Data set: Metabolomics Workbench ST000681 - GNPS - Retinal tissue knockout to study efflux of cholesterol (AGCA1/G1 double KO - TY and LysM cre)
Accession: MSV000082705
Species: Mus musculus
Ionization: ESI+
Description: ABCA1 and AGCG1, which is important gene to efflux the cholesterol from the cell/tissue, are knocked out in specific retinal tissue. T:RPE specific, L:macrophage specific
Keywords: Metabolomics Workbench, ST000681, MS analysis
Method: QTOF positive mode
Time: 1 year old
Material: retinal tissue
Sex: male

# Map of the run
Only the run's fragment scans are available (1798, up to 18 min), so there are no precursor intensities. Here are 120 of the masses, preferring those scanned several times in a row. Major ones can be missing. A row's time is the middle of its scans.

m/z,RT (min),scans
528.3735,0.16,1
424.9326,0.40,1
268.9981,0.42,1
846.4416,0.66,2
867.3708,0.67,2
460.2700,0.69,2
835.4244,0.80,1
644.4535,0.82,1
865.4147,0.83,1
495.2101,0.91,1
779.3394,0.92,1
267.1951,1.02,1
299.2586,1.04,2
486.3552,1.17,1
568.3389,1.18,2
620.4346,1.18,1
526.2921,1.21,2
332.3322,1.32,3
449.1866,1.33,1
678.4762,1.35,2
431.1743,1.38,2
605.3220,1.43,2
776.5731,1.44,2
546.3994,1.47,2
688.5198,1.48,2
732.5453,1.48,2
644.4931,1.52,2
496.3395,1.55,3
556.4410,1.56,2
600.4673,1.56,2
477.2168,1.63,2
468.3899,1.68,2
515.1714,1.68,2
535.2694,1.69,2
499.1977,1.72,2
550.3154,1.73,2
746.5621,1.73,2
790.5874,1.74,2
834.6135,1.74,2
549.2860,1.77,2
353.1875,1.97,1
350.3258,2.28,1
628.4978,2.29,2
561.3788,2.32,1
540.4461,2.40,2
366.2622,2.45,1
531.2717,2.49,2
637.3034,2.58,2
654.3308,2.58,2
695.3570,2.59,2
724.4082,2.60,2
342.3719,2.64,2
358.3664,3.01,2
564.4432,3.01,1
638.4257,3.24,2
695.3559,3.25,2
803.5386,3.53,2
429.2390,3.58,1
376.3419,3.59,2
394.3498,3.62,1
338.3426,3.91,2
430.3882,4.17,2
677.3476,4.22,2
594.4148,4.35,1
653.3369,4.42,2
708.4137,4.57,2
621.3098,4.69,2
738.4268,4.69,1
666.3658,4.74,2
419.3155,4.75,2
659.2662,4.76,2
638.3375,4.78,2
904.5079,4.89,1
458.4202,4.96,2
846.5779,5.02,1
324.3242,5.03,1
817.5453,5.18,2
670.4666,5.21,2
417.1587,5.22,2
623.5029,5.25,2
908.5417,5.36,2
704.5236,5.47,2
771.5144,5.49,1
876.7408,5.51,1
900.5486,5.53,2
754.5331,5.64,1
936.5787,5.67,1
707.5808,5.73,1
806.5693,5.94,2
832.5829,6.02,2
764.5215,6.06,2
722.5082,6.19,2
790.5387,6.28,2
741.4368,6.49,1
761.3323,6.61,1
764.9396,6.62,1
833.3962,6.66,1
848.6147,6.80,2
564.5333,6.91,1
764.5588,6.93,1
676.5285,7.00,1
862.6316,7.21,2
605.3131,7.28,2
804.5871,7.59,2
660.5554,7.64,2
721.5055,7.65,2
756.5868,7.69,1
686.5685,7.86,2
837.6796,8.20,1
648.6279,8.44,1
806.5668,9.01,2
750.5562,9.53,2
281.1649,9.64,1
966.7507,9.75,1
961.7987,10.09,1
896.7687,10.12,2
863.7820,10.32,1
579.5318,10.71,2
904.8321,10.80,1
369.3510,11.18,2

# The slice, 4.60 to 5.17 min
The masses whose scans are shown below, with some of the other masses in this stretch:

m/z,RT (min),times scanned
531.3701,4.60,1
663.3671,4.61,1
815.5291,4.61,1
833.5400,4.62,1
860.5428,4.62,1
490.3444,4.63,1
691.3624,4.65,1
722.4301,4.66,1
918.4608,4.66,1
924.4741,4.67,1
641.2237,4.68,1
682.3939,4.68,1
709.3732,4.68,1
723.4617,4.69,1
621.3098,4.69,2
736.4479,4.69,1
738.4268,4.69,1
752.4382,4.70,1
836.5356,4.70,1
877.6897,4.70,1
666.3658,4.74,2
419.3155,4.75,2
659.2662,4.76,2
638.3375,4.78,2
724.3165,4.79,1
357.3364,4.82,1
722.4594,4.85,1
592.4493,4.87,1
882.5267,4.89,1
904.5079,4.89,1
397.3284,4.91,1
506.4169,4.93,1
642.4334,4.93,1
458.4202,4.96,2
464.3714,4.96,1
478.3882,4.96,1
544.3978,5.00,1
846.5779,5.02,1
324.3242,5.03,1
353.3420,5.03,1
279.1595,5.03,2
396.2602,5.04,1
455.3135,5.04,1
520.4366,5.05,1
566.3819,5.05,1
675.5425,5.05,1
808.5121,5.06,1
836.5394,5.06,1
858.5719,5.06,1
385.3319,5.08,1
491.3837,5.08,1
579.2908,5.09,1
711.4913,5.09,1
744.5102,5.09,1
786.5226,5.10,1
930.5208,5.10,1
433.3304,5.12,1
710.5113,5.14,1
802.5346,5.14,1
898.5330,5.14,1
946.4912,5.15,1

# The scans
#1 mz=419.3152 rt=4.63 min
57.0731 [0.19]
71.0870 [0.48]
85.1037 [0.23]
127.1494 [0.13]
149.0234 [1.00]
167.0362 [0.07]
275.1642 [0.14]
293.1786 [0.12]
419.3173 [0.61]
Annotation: Composition C26H43O4+; not identified further. Confidence 0.97. Class: Benzene and substituted derivatives. This scan alone may not settle the call.
Peaks: m/z 419.3173 precursor | m/z 275.1642 C17H23O3+ | m/z 149.0234 C8H5O3+ | m/z 127.1494 C9H19+

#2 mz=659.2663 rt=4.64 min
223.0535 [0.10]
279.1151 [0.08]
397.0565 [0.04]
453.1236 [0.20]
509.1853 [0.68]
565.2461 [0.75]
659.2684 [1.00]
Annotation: Ion C33H50KO7P2+, likely [M+K]+ of C33H50O7P2; structure open. This ion alone may not settle the call. Confidence 0.79.

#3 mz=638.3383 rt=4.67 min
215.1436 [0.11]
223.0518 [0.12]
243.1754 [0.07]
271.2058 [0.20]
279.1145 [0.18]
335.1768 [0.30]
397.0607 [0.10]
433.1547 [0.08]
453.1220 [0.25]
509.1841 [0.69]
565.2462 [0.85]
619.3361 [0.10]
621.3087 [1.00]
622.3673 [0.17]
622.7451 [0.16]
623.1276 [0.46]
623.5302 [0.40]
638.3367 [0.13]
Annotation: Elutes with scan 2, and together they fit one molecule, C33H50O7P2, as [M+K]+ there and [M+NH4]+ here. The ion is then C33H54NO7P2+.
Candidates for C33H50O7P2 [M+NH4]+, with the chance of each: 0.39 CC(C)(C)c1ccc(OP2OCC3(CO2)COP(=O)(Oc2ccc(C(C)(C)C)cc2C(C)(C)C)OC3)c(C(C)(C)C)c1 | 0.61 other
Peaks: m/z 638.3367 precursor | m/z 621.3087 C33H51O7P2+ loss of NH3 | m/z 565.2462 C29H43O7P2+ loss of C4H11N | m/z 509.1841 C25H35O7P2+ | m/z 453.1220 C21H27O7P2+ | m/z 433.1547 C19H31O7P2+ | m/z 397.0607 C17H19O7P2+ | m/z 271.2058 C19H27O+ | m/z 243.1754 C17H23O+ | m/z 215.1436 C15H19O+

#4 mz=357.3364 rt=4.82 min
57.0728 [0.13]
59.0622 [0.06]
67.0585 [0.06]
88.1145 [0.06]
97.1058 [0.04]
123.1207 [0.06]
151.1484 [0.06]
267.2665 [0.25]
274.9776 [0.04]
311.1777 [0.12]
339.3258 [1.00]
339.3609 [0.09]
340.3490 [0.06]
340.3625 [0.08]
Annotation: Neutral losses: H2O to 339.3258. Tentative formulas, best first: C22H45O3+, score 0.79. If right, neutral C22H44O3, [M+H]+. Assuming C22H45O3+: assigned ions: 339.3258 C22H43O2+, 151.1484 C11H19+. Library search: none.

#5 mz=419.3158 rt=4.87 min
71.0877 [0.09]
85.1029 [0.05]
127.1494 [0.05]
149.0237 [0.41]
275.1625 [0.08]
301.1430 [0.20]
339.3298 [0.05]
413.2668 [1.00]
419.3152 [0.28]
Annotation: Composition C26H43O4+; not identified further. This scan alone may not settle the call. Some main peaks are unassigned, so the spectrum may be mixed.

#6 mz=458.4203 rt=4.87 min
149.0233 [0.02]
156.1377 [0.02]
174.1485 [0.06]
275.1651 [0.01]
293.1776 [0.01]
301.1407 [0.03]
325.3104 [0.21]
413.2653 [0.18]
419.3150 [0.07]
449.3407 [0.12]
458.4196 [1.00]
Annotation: Best ion formula, uncertain: C27H56NO4+.

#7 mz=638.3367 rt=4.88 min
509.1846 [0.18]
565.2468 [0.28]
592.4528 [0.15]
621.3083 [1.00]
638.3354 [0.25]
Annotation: This mass peaks at the same time as that of scan 2, and together they fit one molecule, C33H50O7P2, as [M+K]+ there and [M+NH4]+ here. The ion is then C33H54NO7P2+.
Candidates for C33H50O7P2 [M+NH4]+, with the chance of each: 0.39 CC(C)(C)c1ccc(OP2OCC3(CO2)COP(=O)(Oc2ccc(C(C)(C)C)cc2C(C)(C)C)OC3)c(C(C)(C)C)c1 | 0.61 other
Peaks: m/z 638.3354 precursor | m/z 621.3083 C33H51O7P2+ loss of NH3 | m/z 565.2468 C29H43O7P2+ loss of C4H11N | m/z 509.1846 C25H35O7P2+

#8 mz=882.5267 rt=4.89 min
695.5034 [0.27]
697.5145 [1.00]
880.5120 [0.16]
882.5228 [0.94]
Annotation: Level 3: PS 44:11 | C50H76NO10P | [M+H]+. Only the total of carbons and double bonds is known.

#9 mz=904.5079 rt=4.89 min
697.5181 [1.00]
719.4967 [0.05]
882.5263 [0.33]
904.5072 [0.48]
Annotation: Comes out with scan 8, and together they fit one molecule, C50H76NO10P, as [M+H]+ there and [M+Na]+ here. Probably PS 44:11, C50H76NO10P, as [M+Na]+. This ion alone may not settle the call. Confidence 0.86.

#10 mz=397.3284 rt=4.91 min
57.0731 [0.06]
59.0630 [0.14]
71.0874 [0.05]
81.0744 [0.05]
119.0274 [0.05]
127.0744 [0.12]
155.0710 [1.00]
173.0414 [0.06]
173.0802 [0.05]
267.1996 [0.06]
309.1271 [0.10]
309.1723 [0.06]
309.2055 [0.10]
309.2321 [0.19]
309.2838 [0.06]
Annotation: Tentative formulas, best first: C24H45O4+, score 0.13. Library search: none.

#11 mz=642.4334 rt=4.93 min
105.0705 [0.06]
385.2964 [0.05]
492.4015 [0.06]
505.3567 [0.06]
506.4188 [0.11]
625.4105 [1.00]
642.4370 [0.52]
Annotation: Best ion formula, uncertain: C38H60NO7+. Confidence 0.51.
Candidates for C38H56O7 [M+NH4]+, with the chance of each: 0.10 CCCCCCCCCCCCCCCC(=O)OCC(O)C1OC(c2ccc(C)cc2)OC2COC(c3ccc(C)cc3)OC21 (in silico) | 0.90 other
Peaks: m/z 642.4370 precursor | m/z 625.4105 C38H57O7+ loss of NH3 | m/z 385.2964 C22H41O5+ | m/z 105.0705 C8H9+

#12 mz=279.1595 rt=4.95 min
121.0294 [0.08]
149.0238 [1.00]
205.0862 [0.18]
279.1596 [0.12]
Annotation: [M+H]+ of C16H22O4; a weak lead is Dibutyl phthalate, CCCCOC(=O)c1ccccc1C(=O)OCCCC or something close to it. Confidence 0.52. Class: Benzene and substituted derivatives.
Peaks: m/z 279.1596 precursor | m/z 205.0862 C12H13O3+ loss of C4H10O | m/z 149.0238 C8H5O3+ | m/z 121.0294 C7H5O2+

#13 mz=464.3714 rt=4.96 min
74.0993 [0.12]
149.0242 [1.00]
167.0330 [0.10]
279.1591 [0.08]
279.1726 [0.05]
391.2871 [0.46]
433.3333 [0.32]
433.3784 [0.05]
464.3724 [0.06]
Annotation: [M+NH4]+ of C28H46O4; probably Didecyl phthalate, CCCCCCCCCCOC(=O)c1ccccc1C(=O)OCCCCCCCCCC or a near isomer. Confidence 0.73. Class: Benzene and substituted derivatives.
Peaks: m/z 464.3724 precursor | m/z 433.3333 C27H45O4+ loss of CH5N | m/z 391.2871 C24H39O4+ loss of C4H11N | m/z 279.1591 C16H23O4+ | m/z 167.0330 C8H7O4+ | m/z 149.0242 C8H5O3+

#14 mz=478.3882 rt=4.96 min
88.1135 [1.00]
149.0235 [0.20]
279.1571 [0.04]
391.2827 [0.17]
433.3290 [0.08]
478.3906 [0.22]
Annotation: Best ion formula, uncertain: C29H52NO4+. Confidence 0.83.
Peaks: m/z 478.3906 precursor | m/z 433.3290 C27H45O4+ loss of C2H7N | m/z 391.2827 C24H39O4+ loss of C5H13N | m/z 149.0235 C8H5O3+ | m/z 88.1135 C5H14N+

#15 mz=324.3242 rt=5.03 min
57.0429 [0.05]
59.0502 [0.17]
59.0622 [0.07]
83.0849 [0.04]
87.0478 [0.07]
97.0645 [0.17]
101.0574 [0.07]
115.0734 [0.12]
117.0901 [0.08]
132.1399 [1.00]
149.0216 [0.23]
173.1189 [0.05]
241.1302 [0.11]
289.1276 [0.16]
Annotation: Tentative formulas, best first: C21H42NO+, score 0.54. If right, neutral C21H41NO, [M+H]+. Assuming C21H42NO+: peaks explained: 132.1399 C7H18NO+, 97.0645 C6H9O+, 83.0849 C6H11+, 59.0502 C3H7O+. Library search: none.

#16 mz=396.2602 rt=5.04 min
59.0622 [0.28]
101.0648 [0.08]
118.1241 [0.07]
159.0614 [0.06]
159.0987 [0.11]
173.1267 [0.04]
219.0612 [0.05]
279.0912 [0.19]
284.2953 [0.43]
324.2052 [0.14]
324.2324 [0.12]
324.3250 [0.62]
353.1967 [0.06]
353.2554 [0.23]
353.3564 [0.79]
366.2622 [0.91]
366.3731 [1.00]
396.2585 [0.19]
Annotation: Neutral losses: HNCO to 353.2554. Low-mass fragments fit 118.1241 C6H16NO+. No formula scored well. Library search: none.

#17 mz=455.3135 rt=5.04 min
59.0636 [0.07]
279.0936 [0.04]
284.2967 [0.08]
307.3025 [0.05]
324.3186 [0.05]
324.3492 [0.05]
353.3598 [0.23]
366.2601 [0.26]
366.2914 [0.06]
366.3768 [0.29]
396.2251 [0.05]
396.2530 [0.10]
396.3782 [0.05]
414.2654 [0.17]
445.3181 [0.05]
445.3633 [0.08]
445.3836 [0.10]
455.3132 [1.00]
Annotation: Best ion formula, uncertain: C27H44NaO4+. This scan alone may not settle the call. Some main peaks are unassigned, so the spectrum may be mixed.

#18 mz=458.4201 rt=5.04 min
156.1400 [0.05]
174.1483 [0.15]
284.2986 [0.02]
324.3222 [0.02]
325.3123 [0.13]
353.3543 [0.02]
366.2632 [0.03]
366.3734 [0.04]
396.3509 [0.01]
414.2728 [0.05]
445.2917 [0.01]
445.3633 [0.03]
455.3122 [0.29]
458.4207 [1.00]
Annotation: Composition C27H56NO4+; not identified further. This scan alone may not settle the call.

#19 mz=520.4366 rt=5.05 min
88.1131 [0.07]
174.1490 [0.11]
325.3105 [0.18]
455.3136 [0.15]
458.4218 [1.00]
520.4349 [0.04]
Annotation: Tentative formulas, best first: C32H58NO4+, score 0.67; C29H62NO4S+, score 0.11. Assuming C32H58NO4+: peaks explained: 325.3105 C21H41O2+, 174.1490 C9H20NO2+, 88.1131 C5H14N+. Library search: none.

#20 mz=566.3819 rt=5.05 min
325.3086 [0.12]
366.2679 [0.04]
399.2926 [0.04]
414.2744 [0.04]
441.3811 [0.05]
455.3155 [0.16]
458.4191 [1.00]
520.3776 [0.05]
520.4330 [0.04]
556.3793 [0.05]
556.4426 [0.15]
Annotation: Best ion formula, uncertain: C28H57NO8P+. Confidence 0.59.
Peaks: m/z 520.3776 C27H55NO6P+ loss of CH2O2 | m/z 458.4191 C27H56NO4+ | m/z 455.3155 C22H48O7P+ | m/z 399.2926 C26H39O3+ | m/z 325.3086 C21H41O2+

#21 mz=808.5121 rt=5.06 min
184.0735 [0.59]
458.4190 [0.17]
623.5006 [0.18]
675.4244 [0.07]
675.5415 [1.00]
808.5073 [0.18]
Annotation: Best ion formula, uncertain: C44H75NO10P+.

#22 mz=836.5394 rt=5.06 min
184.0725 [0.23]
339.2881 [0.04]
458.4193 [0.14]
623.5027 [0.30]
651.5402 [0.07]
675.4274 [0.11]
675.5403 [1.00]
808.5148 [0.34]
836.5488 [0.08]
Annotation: Best ion formula, uncertain: C46H79NO10P+. Confidence 0.51.
Peaks: m/z 836.5488 precursor | m/z 808.5148 C44H75NO10P+ loss of C2H4 | m/z 675.4274 C35H64O10P+ | m/z 458.4193 C27H56NO4+ | m/z 339.2881 C21H39O3+ | m/z 184.0725 C5H15NO4P+

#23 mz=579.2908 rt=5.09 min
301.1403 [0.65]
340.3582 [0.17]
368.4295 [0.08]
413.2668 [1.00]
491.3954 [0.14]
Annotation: Best ion formula, uncertain: C32H44NaO8+. This scan alone may not settle the call. Confidence 0.87.
Peaks: m/z 301.1403 C16H22NaO4+

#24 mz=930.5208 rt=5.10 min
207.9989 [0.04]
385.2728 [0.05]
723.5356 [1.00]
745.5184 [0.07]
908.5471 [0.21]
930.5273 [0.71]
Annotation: A weak lead: PS 46:12, C52H78NO10P, [M+Na]+. This ion alone may not settle the call. Confidence 0.58.
Peaks: m/z 930.5273 precursor | m/z 207.9989 C3H8NNaO6P+

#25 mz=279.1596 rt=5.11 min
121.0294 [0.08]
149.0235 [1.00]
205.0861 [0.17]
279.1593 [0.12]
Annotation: [M+H]+ of C16H22O4; a weak lead is Dibutyl phthalate, CCCCOC(=O)c1ccccc1C(=O)OCCCC or something close to it. Confidence 0.52. Class: Benzene and substituted derivatives.
Peaks: m/z 279.1593 precursor | m/z 205.0861 C12H13O3+ loss of C4H10O | m/z 149.0235 C8H5O3+ | m/z 121.0294 C7H5O2+

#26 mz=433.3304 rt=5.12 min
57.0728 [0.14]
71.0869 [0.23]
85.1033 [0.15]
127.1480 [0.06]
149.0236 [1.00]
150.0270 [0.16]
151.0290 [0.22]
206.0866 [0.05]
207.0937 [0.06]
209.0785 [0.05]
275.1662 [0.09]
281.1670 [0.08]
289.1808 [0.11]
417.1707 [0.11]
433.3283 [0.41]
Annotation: Ion C27H45O4+, likely [M+H]+ of C27H44O4; structure open. Confidence 0.84.
Peaks: m/z 433.3283 precursor | m/z 289.1808 C18H25O3+ | m/z 275.1662 C17H23O3+ | m/z 149.0236 C8H5O3+ | m/z 127.1480 C9H19+ | m/z 71.0869 C5H11+

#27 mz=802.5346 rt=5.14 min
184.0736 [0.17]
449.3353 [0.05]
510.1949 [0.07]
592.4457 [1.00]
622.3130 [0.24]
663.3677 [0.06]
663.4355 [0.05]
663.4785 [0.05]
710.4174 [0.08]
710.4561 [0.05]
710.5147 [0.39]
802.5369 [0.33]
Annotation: Probably PC 38:8, C46H76NO8P, as [M+H]+. This scan alone may not settle the call. Confidence 0.84.
Peaks: m/z 802.5369 precursor | m/z 710.5147 C40H73NO7P+ loss of C6H4O | m/z 663.4785 C39H68O6P+ | m/z 663.4355 C38H64O7P+ | m/z 184.0736 C5H15NO4P+

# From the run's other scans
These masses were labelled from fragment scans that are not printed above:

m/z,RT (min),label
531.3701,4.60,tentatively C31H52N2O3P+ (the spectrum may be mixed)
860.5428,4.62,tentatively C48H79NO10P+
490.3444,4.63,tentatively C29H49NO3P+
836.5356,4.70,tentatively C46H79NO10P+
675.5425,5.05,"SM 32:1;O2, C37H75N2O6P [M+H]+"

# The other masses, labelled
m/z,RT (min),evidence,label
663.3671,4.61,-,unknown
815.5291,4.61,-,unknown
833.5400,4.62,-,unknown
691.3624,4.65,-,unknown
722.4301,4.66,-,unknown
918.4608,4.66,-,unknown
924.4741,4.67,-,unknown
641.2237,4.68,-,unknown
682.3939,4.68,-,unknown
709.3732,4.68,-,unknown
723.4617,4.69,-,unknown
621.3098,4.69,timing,probably [M+H]+ of the molecule that gives 659.2662 (C33H50O7P2)
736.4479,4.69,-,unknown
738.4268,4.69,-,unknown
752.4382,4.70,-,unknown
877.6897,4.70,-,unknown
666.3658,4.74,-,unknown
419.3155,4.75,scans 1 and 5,probably C26H43O4+
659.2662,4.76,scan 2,probably C33H50O7P2 [M+K]+
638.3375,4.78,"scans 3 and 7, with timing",probably [M+NH4]+ of the molecule that gives 659.2662 (C33H50O7P2)
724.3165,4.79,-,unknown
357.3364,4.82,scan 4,unknown
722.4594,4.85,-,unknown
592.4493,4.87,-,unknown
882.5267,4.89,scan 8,"PS 44:11, C50H76NO10P [M+H]+"
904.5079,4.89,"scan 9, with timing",probably [M+Na]+ of the molecule that gives 882.5267 (PS 44:11)
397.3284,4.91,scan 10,unknown
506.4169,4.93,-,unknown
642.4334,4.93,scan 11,tentatively C38H60NO7+
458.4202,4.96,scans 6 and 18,tentatively C27H56NO4+
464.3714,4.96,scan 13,"likely Didecyl phthalate or an isomer, C28H46O4 [M+NH4]+, usually a lab contaminant"
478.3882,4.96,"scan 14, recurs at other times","tentatively C29H52NO4+ (perhaps background, or a peak's tail)"
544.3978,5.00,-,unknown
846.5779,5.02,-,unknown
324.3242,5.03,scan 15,unknown
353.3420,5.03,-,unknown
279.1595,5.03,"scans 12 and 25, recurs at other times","tentatively Dibutyl phthalate or an isomer, C16H22O4 [M+H]+, usually a lab contaminant (perhaps background, or a peak's tail)"
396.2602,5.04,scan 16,unknown
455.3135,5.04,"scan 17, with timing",probably [M+Na]+ of the molecule that gives 433.3304 (C27H44O4)
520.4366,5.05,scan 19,unknown
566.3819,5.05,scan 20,tentatively C28H57NO8P+
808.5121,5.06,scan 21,tentatively C44H75NO10P+
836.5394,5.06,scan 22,tentatively C46H79NO10P+
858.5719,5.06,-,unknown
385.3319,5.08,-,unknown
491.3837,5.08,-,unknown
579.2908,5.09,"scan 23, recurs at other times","tentatively C32H44NaO8+ (perhaps background, or a peak's tail)"
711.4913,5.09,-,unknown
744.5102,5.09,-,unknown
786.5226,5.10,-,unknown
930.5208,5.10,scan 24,"tentatively PS 46:12, C52H78NO10P [M+Na]+"
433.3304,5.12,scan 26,probably C27H44O4 [M+H]+
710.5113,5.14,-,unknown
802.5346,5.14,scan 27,"likely PC 38:8, C46H76NO8P [M+H]+"
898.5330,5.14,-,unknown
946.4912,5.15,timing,probably [M+K]+ of the molecule that gives 930.5208 (tentatively PS 46:12)

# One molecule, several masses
- At 4.76 min, 3 masses probably come from one molecule, C33H50O7P2: 659.2662 [M+K]+, 621.3098 [M+H]+ and 638.3375 [M+NH4]+.
- At 4.89 min, 2 masses probably come from one molecule, PS 44:11 (C50H76NO10P): 882.5267 [M+H]+ and 904.5079 [M+Na]+.
- At 5.10 min, 2 masses probably come from one molecule, tentatively PS 46:12 (C52H78NO10P): 930.5208 [M+Na]+ and 946.4912 [M+K]+.
- At 5.12 min, 2 masses probably come from one molecule, C27H44O4: 433.3304 [M+H]+ and 455.3135 [M+Na]+.